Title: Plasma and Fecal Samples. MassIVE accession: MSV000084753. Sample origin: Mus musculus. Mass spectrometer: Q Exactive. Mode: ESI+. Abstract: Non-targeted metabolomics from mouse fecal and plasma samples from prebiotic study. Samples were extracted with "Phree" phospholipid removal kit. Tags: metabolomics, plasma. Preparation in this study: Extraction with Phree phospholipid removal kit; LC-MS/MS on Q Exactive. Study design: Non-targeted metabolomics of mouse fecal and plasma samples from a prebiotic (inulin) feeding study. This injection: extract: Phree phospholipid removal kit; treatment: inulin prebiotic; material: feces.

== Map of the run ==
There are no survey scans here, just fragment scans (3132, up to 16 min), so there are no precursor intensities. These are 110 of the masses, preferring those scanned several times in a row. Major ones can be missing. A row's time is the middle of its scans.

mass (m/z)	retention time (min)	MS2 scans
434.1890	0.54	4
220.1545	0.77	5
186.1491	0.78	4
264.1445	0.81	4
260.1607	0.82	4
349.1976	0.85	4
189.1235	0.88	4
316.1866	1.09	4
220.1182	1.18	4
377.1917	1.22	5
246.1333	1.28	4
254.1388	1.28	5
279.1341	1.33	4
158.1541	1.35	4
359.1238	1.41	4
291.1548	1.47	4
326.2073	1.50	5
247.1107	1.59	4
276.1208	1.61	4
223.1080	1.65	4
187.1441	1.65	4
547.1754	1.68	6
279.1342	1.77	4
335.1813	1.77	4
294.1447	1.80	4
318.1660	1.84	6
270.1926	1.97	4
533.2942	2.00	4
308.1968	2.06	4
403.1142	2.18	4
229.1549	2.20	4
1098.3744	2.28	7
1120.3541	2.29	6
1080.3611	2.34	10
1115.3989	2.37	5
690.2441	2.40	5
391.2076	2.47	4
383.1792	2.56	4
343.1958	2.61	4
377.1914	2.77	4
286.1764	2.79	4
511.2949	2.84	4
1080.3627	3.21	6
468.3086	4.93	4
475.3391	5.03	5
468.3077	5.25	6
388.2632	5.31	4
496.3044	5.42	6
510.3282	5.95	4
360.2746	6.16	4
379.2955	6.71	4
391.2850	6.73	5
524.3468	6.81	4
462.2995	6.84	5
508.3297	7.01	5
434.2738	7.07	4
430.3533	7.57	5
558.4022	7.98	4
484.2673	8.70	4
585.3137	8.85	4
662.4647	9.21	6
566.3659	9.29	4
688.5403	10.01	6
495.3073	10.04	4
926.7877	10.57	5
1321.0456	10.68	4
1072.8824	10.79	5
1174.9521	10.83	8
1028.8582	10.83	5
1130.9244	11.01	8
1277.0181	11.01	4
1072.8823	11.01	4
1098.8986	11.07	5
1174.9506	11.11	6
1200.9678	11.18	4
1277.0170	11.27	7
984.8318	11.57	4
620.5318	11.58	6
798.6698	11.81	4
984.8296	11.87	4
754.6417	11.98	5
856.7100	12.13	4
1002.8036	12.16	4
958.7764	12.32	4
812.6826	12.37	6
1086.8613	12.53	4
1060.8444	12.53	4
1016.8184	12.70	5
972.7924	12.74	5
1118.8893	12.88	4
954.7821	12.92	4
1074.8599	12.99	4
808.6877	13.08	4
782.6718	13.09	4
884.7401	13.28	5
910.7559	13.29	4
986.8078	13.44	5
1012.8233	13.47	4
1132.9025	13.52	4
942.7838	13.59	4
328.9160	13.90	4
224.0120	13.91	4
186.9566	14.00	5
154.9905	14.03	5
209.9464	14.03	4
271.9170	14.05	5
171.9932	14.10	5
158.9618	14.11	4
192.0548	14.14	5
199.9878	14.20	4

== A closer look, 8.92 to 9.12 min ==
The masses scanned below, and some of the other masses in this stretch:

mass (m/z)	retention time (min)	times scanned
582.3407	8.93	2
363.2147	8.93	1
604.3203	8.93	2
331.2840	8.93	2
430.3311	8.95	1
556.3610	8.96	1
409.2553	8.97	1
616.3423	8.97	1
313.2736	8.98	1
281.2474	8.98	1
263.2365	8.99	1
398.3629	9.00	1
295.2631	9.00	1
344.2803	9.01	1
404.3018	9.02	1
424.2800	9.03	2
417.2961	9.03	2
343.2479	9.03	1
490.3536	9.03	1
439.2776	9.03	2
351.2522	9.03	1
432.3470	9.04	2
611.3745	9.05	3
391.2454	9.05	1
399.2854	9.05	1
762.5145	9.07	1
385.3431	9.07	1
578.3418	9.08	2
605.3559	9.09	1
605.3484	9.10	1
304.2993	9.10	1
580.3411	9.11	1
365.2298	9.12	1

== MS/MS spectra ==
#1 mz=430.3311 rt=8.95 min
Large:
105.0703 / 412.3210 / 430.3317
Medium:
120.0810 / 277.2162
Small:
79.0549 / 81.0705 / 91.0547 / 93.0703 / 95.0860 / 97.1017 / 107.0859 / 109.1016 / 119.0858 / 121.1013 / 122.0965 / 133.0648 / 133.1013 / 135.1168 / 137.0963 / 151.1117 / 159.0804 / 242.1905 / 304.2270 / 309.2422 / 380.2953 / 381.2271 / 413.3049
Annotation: Composition C27H44NO3+; not identified further.
Annotated peaks:
  m/z 430.3317 precursor
  m/z 413.3049 C27H41O3+ (loss of NH3)
  m/z 412.3210 C27H42NO2+ (loss of H2O)
  m/z 380.2953 C26H38NO+
  m/z 309.2422 C19H33O3+
  m/z 304.2270 C19H30NO2+
  m/z 277.2162 C18H29O2+
  m/z 242.1905 C17H24N+
  m/z 135.1168 C10H15+
  m/z 133.1013 C10H13+
  m/z 133.0648 C9H9O+
  m/z 122.0965 C8H12N+
  m/z 121.1013 C9H13+
  m/z 120.0810 C8H10N+
  m/z 109.1016 C8H13+
  m/z 107.0859 C8H11+
  m/z 105.0703 C8H9+
  m/z 95.0860 C7H11+
  m/z 93.0703 C7H9+
  m/z 91.0547 C7H7+
  m/z 81.0705 C6H9+
  m/z 79.0549 C6H7+

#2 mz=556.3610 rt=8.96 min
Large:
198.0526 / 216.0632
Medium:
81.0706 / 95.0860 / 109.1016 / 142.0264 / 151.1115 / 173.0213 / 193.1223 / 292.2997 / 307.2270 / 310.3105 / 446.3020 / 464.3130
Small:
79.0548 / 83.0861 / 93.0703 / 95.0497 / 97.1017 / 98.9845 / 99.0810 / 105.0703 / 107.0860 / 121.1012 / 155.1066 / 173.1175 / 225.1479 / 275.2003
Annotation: Ranked ion formulas (unconfirmed): C26H55NO9P+, score 0.59; C31H51NNaO6+, score 0.08. If right, neutral C26H54NO9P, [M+H]+. If C26H55NO9P+: assigned product ions: 464.3130 C23H47NO6P+, 446.3020 C23H45NO5P+, 310.3105 C20H40NO+, 292.2997 C20H38N+, 275.2003 C18H27O2+, 216.0632 C5H15NO6P+, 198.0526 C5H13NO5P+, 193.1223 C12H17O2+, 173.1175 C9H17O3+, 173.0213 C3H10O6P+, 151.1115 C10H15O+, 142.0264 C2H9NO4P+, 109.1016 C8H13+, 107.0860 C8H11+, 98.9845 H4O4P+, 95.0860 C7H11+, 93.0703 C7H9+, 81.0706 C6H9+. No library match.

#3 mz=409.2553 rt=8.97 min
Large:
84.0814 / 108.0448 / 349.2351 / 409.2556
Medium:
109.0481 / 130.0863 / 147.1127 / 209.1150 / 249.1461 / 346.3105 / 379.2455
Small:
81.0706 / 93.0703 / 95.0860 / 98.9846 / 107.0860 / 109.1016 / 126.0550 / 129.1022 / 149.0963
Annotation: Neutral losses: CH2O to 379.2455, C2H4O2 to 349.2351. Ranked ion formulas (unconfirmed): C19H33N6O4+, score 0.62. If right, neutral C19H32N6O4, [M+H]+. If C19H33N6O4+: assigned ions: 379.2455 C18H31N6O3+, 349.2351 C17H29N6O2+, 249.1461 C11H17N6O+, 209.1150 C8H13N6O+, 147.1127 C6H15N2O2+, 130.0863 C6H12NO2+, 108.0448 C6H6NO+, 95.0860 C7H11+, 84.0814 C5H10N+, 81.0706 C6H9+. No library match.

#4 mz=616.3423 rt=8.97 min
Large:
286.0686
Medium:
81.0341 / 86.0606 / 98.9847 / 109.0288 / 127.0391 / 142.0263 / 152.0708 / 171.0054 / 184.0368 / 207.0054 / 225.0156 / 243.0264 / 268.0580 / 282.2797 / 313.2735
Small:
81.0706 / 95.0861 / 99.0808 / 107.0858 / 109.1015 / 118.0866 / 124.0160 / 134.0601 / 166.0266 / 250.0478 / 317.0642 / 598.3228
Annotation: Best ion formula, uncertain: C27H55NO12P+. A better scan would help confirm this.
Possible structures for C27H54NO12P [M+H]+ (probability):
  CCCCCCCCCCCCCCCC(=O)OCC(O)COC1OC(COP(=O)(O)OCCN)C(O)C(O)C1O (in silico) (11%)
  something else (89%)
Annotated peaks:
  m/z 313.2735 C19H37O3+
  m/z 286.0686 C8H17NO8P+
  m/z 282.2797 C18H36NO+
  m/z 268.0580 C8H15NO7P+
  m/z 243.0264 C6H12O8P+
  m/z 225.0156 C6H10O7P+
  m/z 207.0054 C6H8O6P+
  m/z 184.0368 C4H11NO5P+
  m/z 171.0054 C3H8O6P+
  m/z 152.0708 C8H10NO2+
  m/z 142.0263 C2H9NO4P+
  m/z 127.0391 C6H7O3+
  m/z 109.0288 C6H5O2+
  m/z 98.9847 H4O4P+
  m/z 95.0861 C7H11+
  m/z 86.0606 C4H8NO+
  m/z 81.0341 C5H5O+

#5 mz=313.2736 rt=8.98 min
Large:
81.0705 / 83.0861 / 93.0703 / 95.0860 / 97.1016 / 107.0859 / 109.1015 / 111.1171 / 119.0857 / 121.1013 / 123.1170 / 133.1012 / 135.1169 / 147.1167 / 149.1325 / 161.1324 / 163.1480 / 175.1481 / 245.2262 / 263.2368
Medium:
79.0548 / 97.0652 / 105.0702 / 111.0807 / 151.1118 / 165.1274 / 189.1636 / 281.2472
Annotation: Composition C19H37O3+; not identified further. Likely class: Fatty Acyls.
Annotated peaks:
  m/z 281.2472 C18H33O2+ (loss of CH4O)
  m/z 263.2368 C18H31O+
  m/z 245.2262 C18H29+
  m/z 165.1274 C11H17O+
  m/z 163.1480 C12H19+
  m/z 161.1324 C12H17+
  m/z 151.1118 C10H15O+
  m/z 149.1325 C11H17+
  m/z 147.1167 C11H15+
  m/z 135.1169 C10H15+
  m/z 133.1012 C10H13+
  m/z 123.1170 C9H15+
  m/z 121.1013 C9H13+
  m/z 119.0857 C9H11+
  m/z 111.1171 C8H15+
  m/z 111.0807 C7H11O+
  m/z 109.1015 C8H13+
  m/z 107.0859 C8H11+
  m/z 105.0702 C8H9+
  m/z 97.1016 C7H13+
  m/z 97.0652 C6H9O+
  m/z 95.0860 C7H11+
  m/z 93.0703 C7H9+
  m/z 83.0861 C6H11+
  m/z 81.0705 C6H9+
  m/z 79.0548 C6H7+

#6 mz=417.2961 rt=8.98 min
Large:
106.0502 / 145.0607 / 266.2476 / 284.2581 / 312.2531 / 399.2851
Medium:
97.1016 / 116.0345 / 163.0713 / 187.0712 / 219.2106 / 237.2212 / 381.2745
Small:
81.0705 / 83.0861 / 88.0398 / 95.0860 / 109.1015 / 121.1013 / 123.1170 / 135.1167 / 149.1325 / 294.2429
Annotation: C21H41N2O6+; most likely C21H40N2O6 as [M+H]+. No structure assigned. Likely class: Carboxylic acids and derivatives.
Possible structures for C21H40N2O6 [M+H]+ (probability):
  CCCCCCCCCCCCCC(O)CC(=O)NCC(=O)NC(CO)C(=O)O (in silico) (15%)
  CC(C)CCCCCCCCCCC(O)CC(=O)NCC(=O)NC(CO)C(=O)O (in silico) (6%)
  something else (79%)
Annotated peaks:
  m/z 399.2851 C21H39N2O5+ (loss of H2O)
  m/z 381.2745 C21H37N2O4+ (loss of 2 H2O)
  m/z 312.2531 C18H34NO3+
  m/z 284.2581 C17H34NO2+
  m/z 266.2476 C17H32NO+
  m/z 237.2212 C16H29O+
  m/z 219.2106 C16H27+
  m/z 187.0712 C7H11N2O4+
  m/z 163.0713 C5H11N2O4+
  m/z 145.0607 C5H9N2O3+
  m/z 116.0345 C4H6NO3+
  m/z 106.0502 C3H8NO3+
  m/z 97.1016 C7H13+
  m/z 83.0861 C6H11+

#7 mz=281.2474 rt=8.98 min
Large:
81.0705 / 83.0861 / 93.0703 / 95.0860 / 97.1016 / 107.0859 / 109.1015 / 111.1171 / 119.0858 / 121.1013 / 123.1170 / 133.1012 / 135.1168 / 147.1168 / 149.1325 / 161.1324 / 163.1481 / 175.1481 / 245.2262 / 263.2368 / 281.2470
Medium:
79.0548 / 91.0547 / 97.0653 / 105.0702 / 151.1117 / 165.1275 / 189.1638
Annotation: Composition C18H33O2+; not identified further. Likely class: Fatty Acyls.
Annotated peaks:
  m/z 281.2470 precursor
  m/z 263.2368 C18H31O+ (loss of H2O)
  m/z 245.2262 C18H29+ (loss of 2 H2O)
  m/z 165.1275 C11H17O+
  m/z 163.1481 C12H19+
  m/z 151.1117 C10H15O+
  m/z 149.1325 C11H17+
  m/z 147.1168 C11H15+
  m/z 135.1168 C10H15+
  m/z 133.1012 C10H13+
  m/z 123.1170 C9H15+
  m/z 121.1013 C9H13+
  m/z 119.0858 C9H11+
  m/z 111.1171 C8H15+
  m/z 109.1015 C8H13+
  m/z 107.0859 C8H11+
  m/z 105.0702 C8H9+
  m/z 97.1016 C7H13+
  m/z 97.0653 C6H9O+
  m/z 95.0860 C7H11+
  m/z 93.0703 C7H9+
  m/z 91.0547 C7H7+
  m/z 83.0861 C6H11+
  m/z 81.0705 C6H9+
  m/z 79.0548 C6H7+

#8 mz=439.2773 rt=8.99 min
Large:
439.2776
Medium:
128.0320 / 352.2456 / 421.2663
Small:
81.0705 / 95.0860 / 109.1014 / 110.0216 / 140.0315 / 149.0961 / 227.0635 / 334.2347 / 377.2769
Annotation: Elutes with scan 6, and together they fit one molecule, C21H40N2O6, as [M+H]+ there and [M+Na]+ here. The ion is then C21H40N2NaO6+.
Possible structures for C21H40N2O6 [M+Na]+ (probability):
  CCCCCCCCCCCCCC(O)CC(=O)NCC(=O)NC(CO)C(=O)O (in silico) (7%)
  CC(C)CCCCCCCCCCC(O)CC(=O)NCC(=O)NC(CO)C(=O)O (in silico) (5%)
  something else (88%)
Annotated peaks:
  m/z 439.2776 precursor
  m/z 421.2663 C21H38N2NaO5+ (loss of H2O)
  m/z 377.2769 C20H38N2NaO3+ (loss of CH2O3)
  m/z 352.2456 C18H35NNaO4+ (loss of C3H5NO2)
  m/z 334.2347 C18H33NNaO3+
  m/z 227.0635 C7H12N2NaO5+
  m/z 149.0961 C10H13O+
  m/z 128.0320 C3H7NNaO3+
  m/z 110.0216 C3H5NNaO2+
  m/z 95.0860 C7H11+
  m/z 81.0705 C6H9+

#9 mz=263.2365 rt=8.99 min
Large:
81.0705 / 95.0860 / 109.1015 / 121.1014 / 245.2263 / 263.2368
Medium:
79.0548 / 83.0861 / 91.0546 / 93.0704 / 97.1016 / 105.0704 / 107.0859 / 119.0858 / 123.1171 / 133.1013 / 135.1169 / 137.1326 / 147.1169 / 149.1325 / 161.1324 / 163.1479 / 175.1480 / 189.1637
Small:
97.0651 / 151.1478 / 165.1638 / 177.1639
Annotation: Composition C18H31O+; not identified further. Likely class: Fatty Acyls.
Annotated peaks:
  m/z 263.2368 precursor
  m/z 245.2263 C18H29+ (loss of H2O)
  m/z 189.1637 C14H21+ (loss of C4H10O)
  m/z 177.1639 C13H21+ (loss of C5H10O)
  m/z 175.1480 C13H19+ (loss of C5H12O)
  m/z 165.1638 C12H21+ (loss of C6H10O)
  m/z 163.1479 C12H19+
  m/z 161.1324 C12H17+
  m/z 151.1478 C11H19+
  m/z 149.1325 C11H17+
  m/z 147.1169 C11H15+
  m/z 137.1326 C10H17+
  m/z 135.1169 C10H15+
  m/z 133.1013 C10H13+
  m/z 123.1171 C9H15+
  m/z 121.1014 C9H13+
  m/z 119.0858 C9H11+
  m/z 109.1015 C8H13+
  m/z 107.0859 C8H11+
  m/z 105.0704 C8H9+
  m/z 97.1016 C7H13+
  m/z 97.0651 C6H9O+
  m/z 95.0860 C7H11+
  m/z 93.0704 C7H9+
  m/z 91.0546 C7H7+
  m/z 83.0861 C6H11+
  m/z 81.0705 C6H9+
  m/z 79.0548 C6H7+

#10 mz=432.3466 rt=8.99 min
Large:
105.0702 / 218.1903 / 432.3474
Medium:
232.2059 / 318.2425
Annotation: Composition C27H46NO3+; not identified further.
Annotated peaks:
  m/z 432.3474 precursor
  m/z 318.2425 C20H32NO2+
  m/z 232.2059 C16H26N+
  m/z 218.1903 C15H24N+
  m/z 105.0702 C8H9+

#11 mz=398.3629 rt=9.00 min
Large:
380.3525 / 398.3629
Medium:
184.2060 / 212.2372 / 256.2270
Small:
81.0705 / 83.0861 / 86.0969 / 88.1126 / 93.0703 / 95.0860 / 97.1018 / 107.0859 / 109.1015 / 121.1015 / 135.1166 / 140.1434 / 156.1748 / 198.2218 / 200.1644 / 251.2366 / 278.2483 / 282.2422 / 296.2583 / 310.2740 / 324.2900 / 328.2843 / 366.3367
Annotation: C24H48NO3+; most likely C24H47NO3 as [M+H]+. No structure assigned.
Annotated peaks:
  m/z 398.3629 precursor
  m/z 380.3525 C24H46NO2+ (loss of H2O)
  m/z 366.3367 C23H44NO2+ (loss of CH4O)
  m/z 310.2740 C19H36NO2+ (loss of C5H12O)
  m/z 296.2583 C18H34NO2+
  m/z 256.2270 C15H30NO2+
  m/z 212.2372 C14H30N+
  m/z 184.2060 C12H26N+
  m/z 140.1434 C9H18N+
  m/z 95.0860 C7H11+
  m/z 88.1126 C5H14N+
  m/z 86.0969 C5H12N+
  m/z 81.0705 C6H9+

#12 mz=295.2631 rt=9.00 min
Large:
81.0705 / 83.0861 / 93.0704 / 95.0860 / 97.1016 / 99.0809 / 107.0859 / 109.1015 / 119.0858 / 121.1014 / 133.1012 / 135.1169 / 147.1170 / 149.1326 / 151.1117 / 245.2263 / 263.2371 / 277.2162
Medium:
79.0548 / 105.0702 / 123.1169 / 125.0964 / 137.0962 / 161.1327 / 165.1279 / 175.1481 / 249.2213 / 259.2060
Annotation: Composition C19H35O2+; not identified further. Likely class: Fatty Acyls.
Annotated peaks:
  m/z 263.2371 C18H31O+ (loss of CH4O)
  m/z 249.2213 C17H29O+ (loss of C2H6O)
  m/z 245.2263 C18H29+
  m/z 165.1279 C11H17O+
  m/z 161.1327 C12H17+
  m/z 151.1117 C10H15O+
  m/z 149.1326 C11H17+
  m/z 147.1170 C11H15+
  m/z 137.0962 C9H13O+
  m/z 135.1169 C10H15+
  m/z 133.1012 C10H13+
  m/z 125.0964 C8H13O+
  m/z 123.1169 C9H15+
  m/z 121.1014 C9H13+
  m/z 119.0858 C9H11+
  m/z 109.1015 C8H13+
  m/z 107.0859 C8H11+
  m/z 105.0702 C8H9+
  m/z 99.0809 C6H11O+
  m/z 97.1016 C7H13+
  m/z 95.0860 C7H11+
  m/z 93.0704 C7H9+
  m/z 83.0861 C6H11+
  m/z 81.0705 C6H9+
  m/z 79.0548 C6H7+

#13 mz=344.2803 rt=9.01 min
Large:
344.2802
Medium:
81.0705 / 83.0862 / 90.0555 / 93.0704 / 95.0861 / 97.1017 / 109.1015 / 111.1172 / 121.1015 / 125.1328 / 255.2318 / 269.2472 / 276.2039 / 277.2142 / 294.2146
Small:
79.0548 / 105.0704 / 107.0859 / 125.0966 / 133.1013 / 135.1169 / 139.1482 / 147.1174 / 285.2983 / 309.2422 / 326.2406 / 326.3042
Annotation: Best ion formula, uncertain: C19H38NO4+. This ion alone may not settle the call.
Annotated peaks:
  m/z 344.2802 precursor
  m/z 309.2422 C19H33O3+ (loss of H2O + NH3)
  m/z 269.2472 C17H33O2+ (loss of C2H5NO2)
  m/z 255.2318 C16H31O2+ (loss of C3H7NO2)
  m/z 147.1174 C11H15+
  m/z 139.1482 C10H19+
  m/z 135.1169 C10H15+
  m/z 133.1013 C10H13+
  m/z 125.1328 C9H17+
  m/z 125.0966 C8H13O+
  m/z 121.1015 C9H13+
  m/z 111.1172 C8H15+
  m/z 109.1015 C8H13+
  m/z 107.0859 C8H11+
  m/z 105.0704 C8H9+
  m/z 97.1017 C7H13+
  m/z 95.0861 C7H11+
  m/z 93.0704 C7H9+
  m/z 83.0862 C6H11+
  m/z 81.0705 C6H9+
  m/z 79.0548 C6H7+

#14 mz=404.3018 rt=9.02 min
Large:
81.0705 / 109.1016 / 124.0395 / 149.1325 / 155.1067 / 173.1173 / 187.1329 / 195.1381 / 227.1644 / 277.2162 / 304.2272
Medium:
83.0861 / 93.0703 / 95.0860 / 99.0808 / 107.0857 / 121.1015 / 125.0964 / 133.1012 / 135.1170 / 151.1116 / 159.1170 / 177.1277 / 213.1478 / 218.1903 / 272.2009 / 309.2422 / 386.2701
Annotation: Low-mass fragments fit 173.1173 C9H17O3+, 159.1170 C12H15+, 155.1067 C9H15O2+, 149.1325 C11H17+, 135.1170 C10H15+, 133.1012 C10H13+, 125.0964 C8H13O+, 124.0395 C6H6NO2+, 121.1015 C9H13+, 109.1016 C8H13+, 107.0857 C8H11+, 99.0808 C6H11O+, 95.0860 C7H11+, 93.0703 C7H9+, 83.0861 C6H11+, 81.0705 C6H9+. Formula: undetermined. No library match.

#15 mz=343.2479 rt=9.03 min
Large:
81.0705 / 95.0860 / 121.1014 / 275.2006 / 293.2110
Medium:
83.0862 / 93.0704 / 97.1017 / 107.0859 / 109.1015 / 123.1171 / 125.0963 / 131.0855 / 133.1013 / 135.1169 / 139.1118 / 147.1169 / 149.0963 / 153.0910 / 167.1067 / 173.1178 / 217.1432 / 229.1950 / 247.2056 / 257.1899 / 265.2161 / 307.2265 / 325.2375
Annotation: C19H35O5+; most likely C19H34O5 as [M+H]+. No structure assigned.
Possible structures for C19H34O5 [M+H]+ (probability):
  13-Hydroxy-9-methoxy-10-oxo-11-octadecenoic acid, CCCCCC(O)C=CC(=O)C(CCCCCCCC(=O)O)OC (9%)
  something else (91%)
Annotated peaks:
  m/z 325.2375 C19H33O4+ (loss of H2O)
  m/z 307.2265 C19H31O3+ (loss of 2 H2O)
  m/z 293.2110 C18H29O3+
  m/z 275.2006 C18H27O2+
  m/z 265.2161 C17H29O2+ (loss of C2H6O3)
  m/z 257.1899 C18H25O+
  m/z 247.2056 C17H27O+
  m/z 229.1950 C17H25+
  m/z 217.1432 C11H21O4+
  m/z 173.1178 C9H17O3+
  m/z 167.1067 C10H15O2+
  m/z 153.0910 C9H13O2+
  m/z 149.0963 C10H13O+
  m/z 147.1169 C11H15+
  m/z 139.1118 C9H15O+
  m/z 135.1169 C10H15+
  m/z 133.1013 C10H13+
  m/z 131.0855 C10H11+
  m/z 125.0963 C8H13O+
  m/z 123.1171 C9H15+
  m/z 121.1014 C9H13+
  m/z 109.1015 C8H13+
  m/z 107.0859 C8H11+
  m/z 97.1017 C7H13+
  m/z 95.0860 C7H11+
  m/z 93.0704 C7H9+
  m/z 83.0862 C6H11+
  m/z 81.0705 C6H9+

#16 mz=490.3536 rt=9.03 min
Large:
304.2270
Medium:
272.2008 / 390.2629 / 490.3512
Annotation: Ranked ion formulas (unconfirmed): C29H48NO5+, score 0.78. If C29H48NO5+: fragment formulas: 390.2629 C23H36NO4+, 304.2270 C19H30NO2+, 272.2008 C18H26NO+. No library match.

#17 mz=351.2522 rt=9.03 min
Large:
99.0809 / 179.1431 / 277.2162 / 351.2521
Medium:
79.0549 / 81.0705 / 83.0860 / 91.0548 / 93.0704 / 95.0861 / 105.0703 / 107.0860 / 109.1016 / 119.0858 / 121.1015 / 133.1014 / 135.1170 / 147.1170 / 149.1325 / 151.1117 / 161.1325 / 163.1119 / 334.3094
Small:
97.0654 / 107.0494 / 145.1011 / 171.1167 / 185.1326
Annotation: Composition C21H35O4+; not identified further.
Annotated peaks:
  m/z 351.2521 precursor
  m/z 277.2162 C18H29O2+ (loss of C3H6O2)
  m/z 185.1326 C14H17+
  m/z 179.1431 C12H19O+
  m/z 171.1167 C13H15+
  m/z 163.1119 C11H15O+
  m/z 161.1325 C12H17+
  m/z 151.1117 C10H15O+
  m/z 149.1325 C11H17+
  m/z 147.1170 C11H15+
  m/z 145.1011 C11H13+
  m/z 135.1170 C10H15+
  m/z 133.1014 C10H13+
  m/z 121.1015 C9H13+
  m/z 119.0858 C9H11+
  m/z 109.1016 C8H13+
  m/z 107.0860 C8H11+
  m/z 107.0494 C7H7O+
  m/z 105.0703 C8H9+
  m/z 99.0809 C6H11O+
  m/z 97.0654 C6H9O+
  m/z 95.0861 C7H11+
  m/z 93.0704 C7H9+
  m/z 91.0548 C7H7+
  m/z 83.0860 C6H11+
  m/z 81.0705 C6H9+
  m/z 79.0549 C6H7+

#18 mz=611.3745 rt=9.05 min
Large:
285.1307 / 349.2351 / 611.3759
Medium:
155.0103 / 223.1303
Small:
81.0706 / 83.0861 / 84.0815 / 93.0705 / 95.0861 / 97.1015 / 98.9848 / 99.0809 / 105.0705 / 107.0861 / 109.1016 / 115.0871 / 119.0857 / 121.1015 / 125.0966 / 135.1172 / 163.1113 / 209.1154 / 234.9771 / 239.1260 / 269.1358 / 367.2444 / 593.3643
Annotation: Low-mass fragments fit 95.0861 C7H11+, 84.0815 C5H10N+. Formula: undetermined. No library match.

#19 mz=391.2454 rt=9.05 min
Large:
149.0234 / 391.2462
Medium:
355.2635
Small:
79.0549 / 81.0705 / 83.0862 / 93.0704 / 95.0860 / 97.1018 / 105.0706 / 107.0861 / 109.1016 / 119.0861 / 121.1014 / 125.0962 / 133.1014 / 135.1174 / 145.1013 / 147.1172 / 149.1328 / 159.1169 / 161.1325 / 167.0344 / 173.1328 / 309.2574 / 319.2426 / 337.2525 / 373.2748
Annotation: C21H36NaO5+; most likely C21H36O5 as [M+Na]+. No structure assigned.
Annotated peaks:
  m/z 391.2462 precursor
  m/z 173.1328 C13H17+
  m/z 167.0344 C8H7O4+
  m/z 159.1169 C12H15+
  m/z 149.0234 C8H5O3+
  m/z 147.1172 C11H15+
  m/z 145.1013 C11H13+
  m/z 135.1174 C10H15+
  m/z 133.1014 C10H13+
  m/z 125.0962 C8H13O+
  m/z 121.1014 C9H13+
  m/z 119.0861 C9H11+
  m/z 109.1016 C8H13+
  m/z 107.0861 C8H11+
  m/z 105.0706 C8H9+
  m/z 97.1018 C7H13+
  m/z 95.0860 C7H11+
  m/z 93.0704 C7H9+
  m/z 81.0705 C6H9+

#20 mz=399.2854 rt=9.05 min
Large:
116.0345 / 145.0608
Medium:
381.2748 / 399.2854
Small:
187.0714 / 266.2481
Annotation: Elutes with scan 6, and together they fit one molecule, C21H40N2O6, as [M+H]+ there and [M+H-H2O]+ here. The ion is then C21H39N2O5+.
Annotated peaks:
  m/z 399.2854 precursor
  m/z 381.2748 C21H37N2O4+ (loss of H2O)
  m/z 145.0608 C5H9N2O3+
  m/z 116.0345 C4H6NO3+

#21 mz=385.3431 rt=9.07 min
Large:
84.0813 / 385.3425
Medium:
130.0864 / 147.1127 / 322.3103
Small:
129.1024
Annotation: C22H45N2O3+; most likely C22H44N2O3 as [M+H]+. No structure assigned. Likely class: Carboxylic acids and derivatives.
Possible structures for C22H44N2O3 [M+H]+ (probability):
  2-amino-6-(hexadecanoylamino)hexanoic acid, CCCCCCCCCCCCCCCC(=O)NCCCCC(N)C(=O)O (18%)
  Lys-C16:0, CCCCCCCCCCCCCCCC(=O)NC(CCCCN)C(=O)O (12%)
  something else (70%)
Annotated peaks:
  m/z 385.3425 precursor
  m/z 322.3103 C21H40NO+ (loss of CH5NO2)
  m/z 147.1127 C6H15N2O2+
  m/z 130.0864 C6H12NO2+
  m/z 84.0813 C5H10N+

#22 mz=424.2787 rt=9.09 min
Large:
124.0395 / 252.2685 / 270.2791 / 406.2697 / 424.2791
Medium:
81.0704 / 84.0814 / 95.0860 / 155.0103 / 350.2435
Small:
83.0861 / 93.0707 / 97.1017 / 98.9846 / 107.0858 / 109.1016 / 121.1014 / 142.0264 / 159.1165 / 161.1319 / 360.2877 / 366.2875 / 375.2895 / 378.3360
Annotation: Neutral losses: H2O to 406.2697. Low-mass fragments fit 124.0395 C6H6NO2+, 95.0860 C7H11+, 84.0814 C5H10N+, 81.0704 C6H9+. Formula: undetermined. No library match.

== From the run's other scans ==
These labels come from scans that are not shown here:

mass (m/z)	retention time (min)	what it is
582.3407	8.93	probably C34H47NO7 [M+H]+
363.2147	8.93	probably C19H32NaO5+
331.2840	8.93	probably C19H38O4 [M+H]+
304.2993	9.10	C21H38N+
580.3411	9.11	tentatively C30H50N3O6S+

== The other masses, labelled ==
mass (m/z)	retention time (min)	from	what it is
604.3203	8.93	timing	probably [M+Na]+ of the molecule that gives 582.3407 (C34H47NO7)
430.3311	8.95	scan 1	C27H44NO3+
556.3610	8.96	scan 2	unknown
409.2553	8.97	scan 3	unknown
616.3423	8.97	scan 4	tentatively C27H55NO12P+
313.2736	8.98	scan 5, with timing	probably [M+H-H2O]+ of the molecule that gives 331.2840 (C19H38O4)
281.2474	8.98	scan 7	C18H33O2+
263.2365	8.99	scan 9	C18H31O+
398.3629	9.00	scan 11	probably C24H47NO3 [M+H]+
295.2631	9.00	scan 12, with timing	probably [M+H-2H2O]+ of the molecule that gives 331.2840 (C19H38O4)
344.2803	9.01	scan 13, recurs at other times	tentatively C19H38NO4+ (perhaps background, or a peak's tail)
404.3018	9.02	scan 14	unknown
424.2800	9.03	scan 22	unknown
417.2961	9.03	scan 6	probably C21H40N2O6 [M+H]+
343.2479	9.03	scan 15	probably C19H34O5 [M+H]+
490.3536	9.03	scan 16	unknown
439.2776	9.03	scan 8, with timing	probably [M+Na]+ of the molecule that gives 417.2961 (C21H40N2O6)
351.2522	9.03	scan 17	C21H35O4+
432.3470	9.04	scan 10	C27H46NO3+
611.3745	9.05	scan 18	unknown
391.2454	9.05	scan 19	probably C21H36O5 [M+Na]+
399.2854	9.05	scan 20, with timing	probably [M+H-H2O]+ of the molecule that gives 417.2961 (C21H40N2O6)
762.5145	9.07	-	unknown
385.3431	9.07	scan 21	probably C22H44N2O3 [M+H]+
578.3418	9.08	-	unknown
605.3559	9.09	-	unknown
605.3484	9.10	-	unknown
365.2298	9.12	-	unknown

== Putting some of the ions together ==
- At 8.93 min, 2 masses probably come from one molecule, C34H47NO7: 582.3407 [M+H]+ and 604.3203 [M+Na]+.
- At 8.93 min, 3 masses probably come from one molecule, C19H38O4: 331.2840 [M+H]+, 313.2736 [M+H-H2O]+ and 295.2631 [M+H-2H2O]+.
- At 9.03 min, 3 masses probably come from one molecule, C21H40N2O6: 417.2961 [M+H]+, 439.2776 [M+Na]+ and 399.2854 [M+H-H2O]+.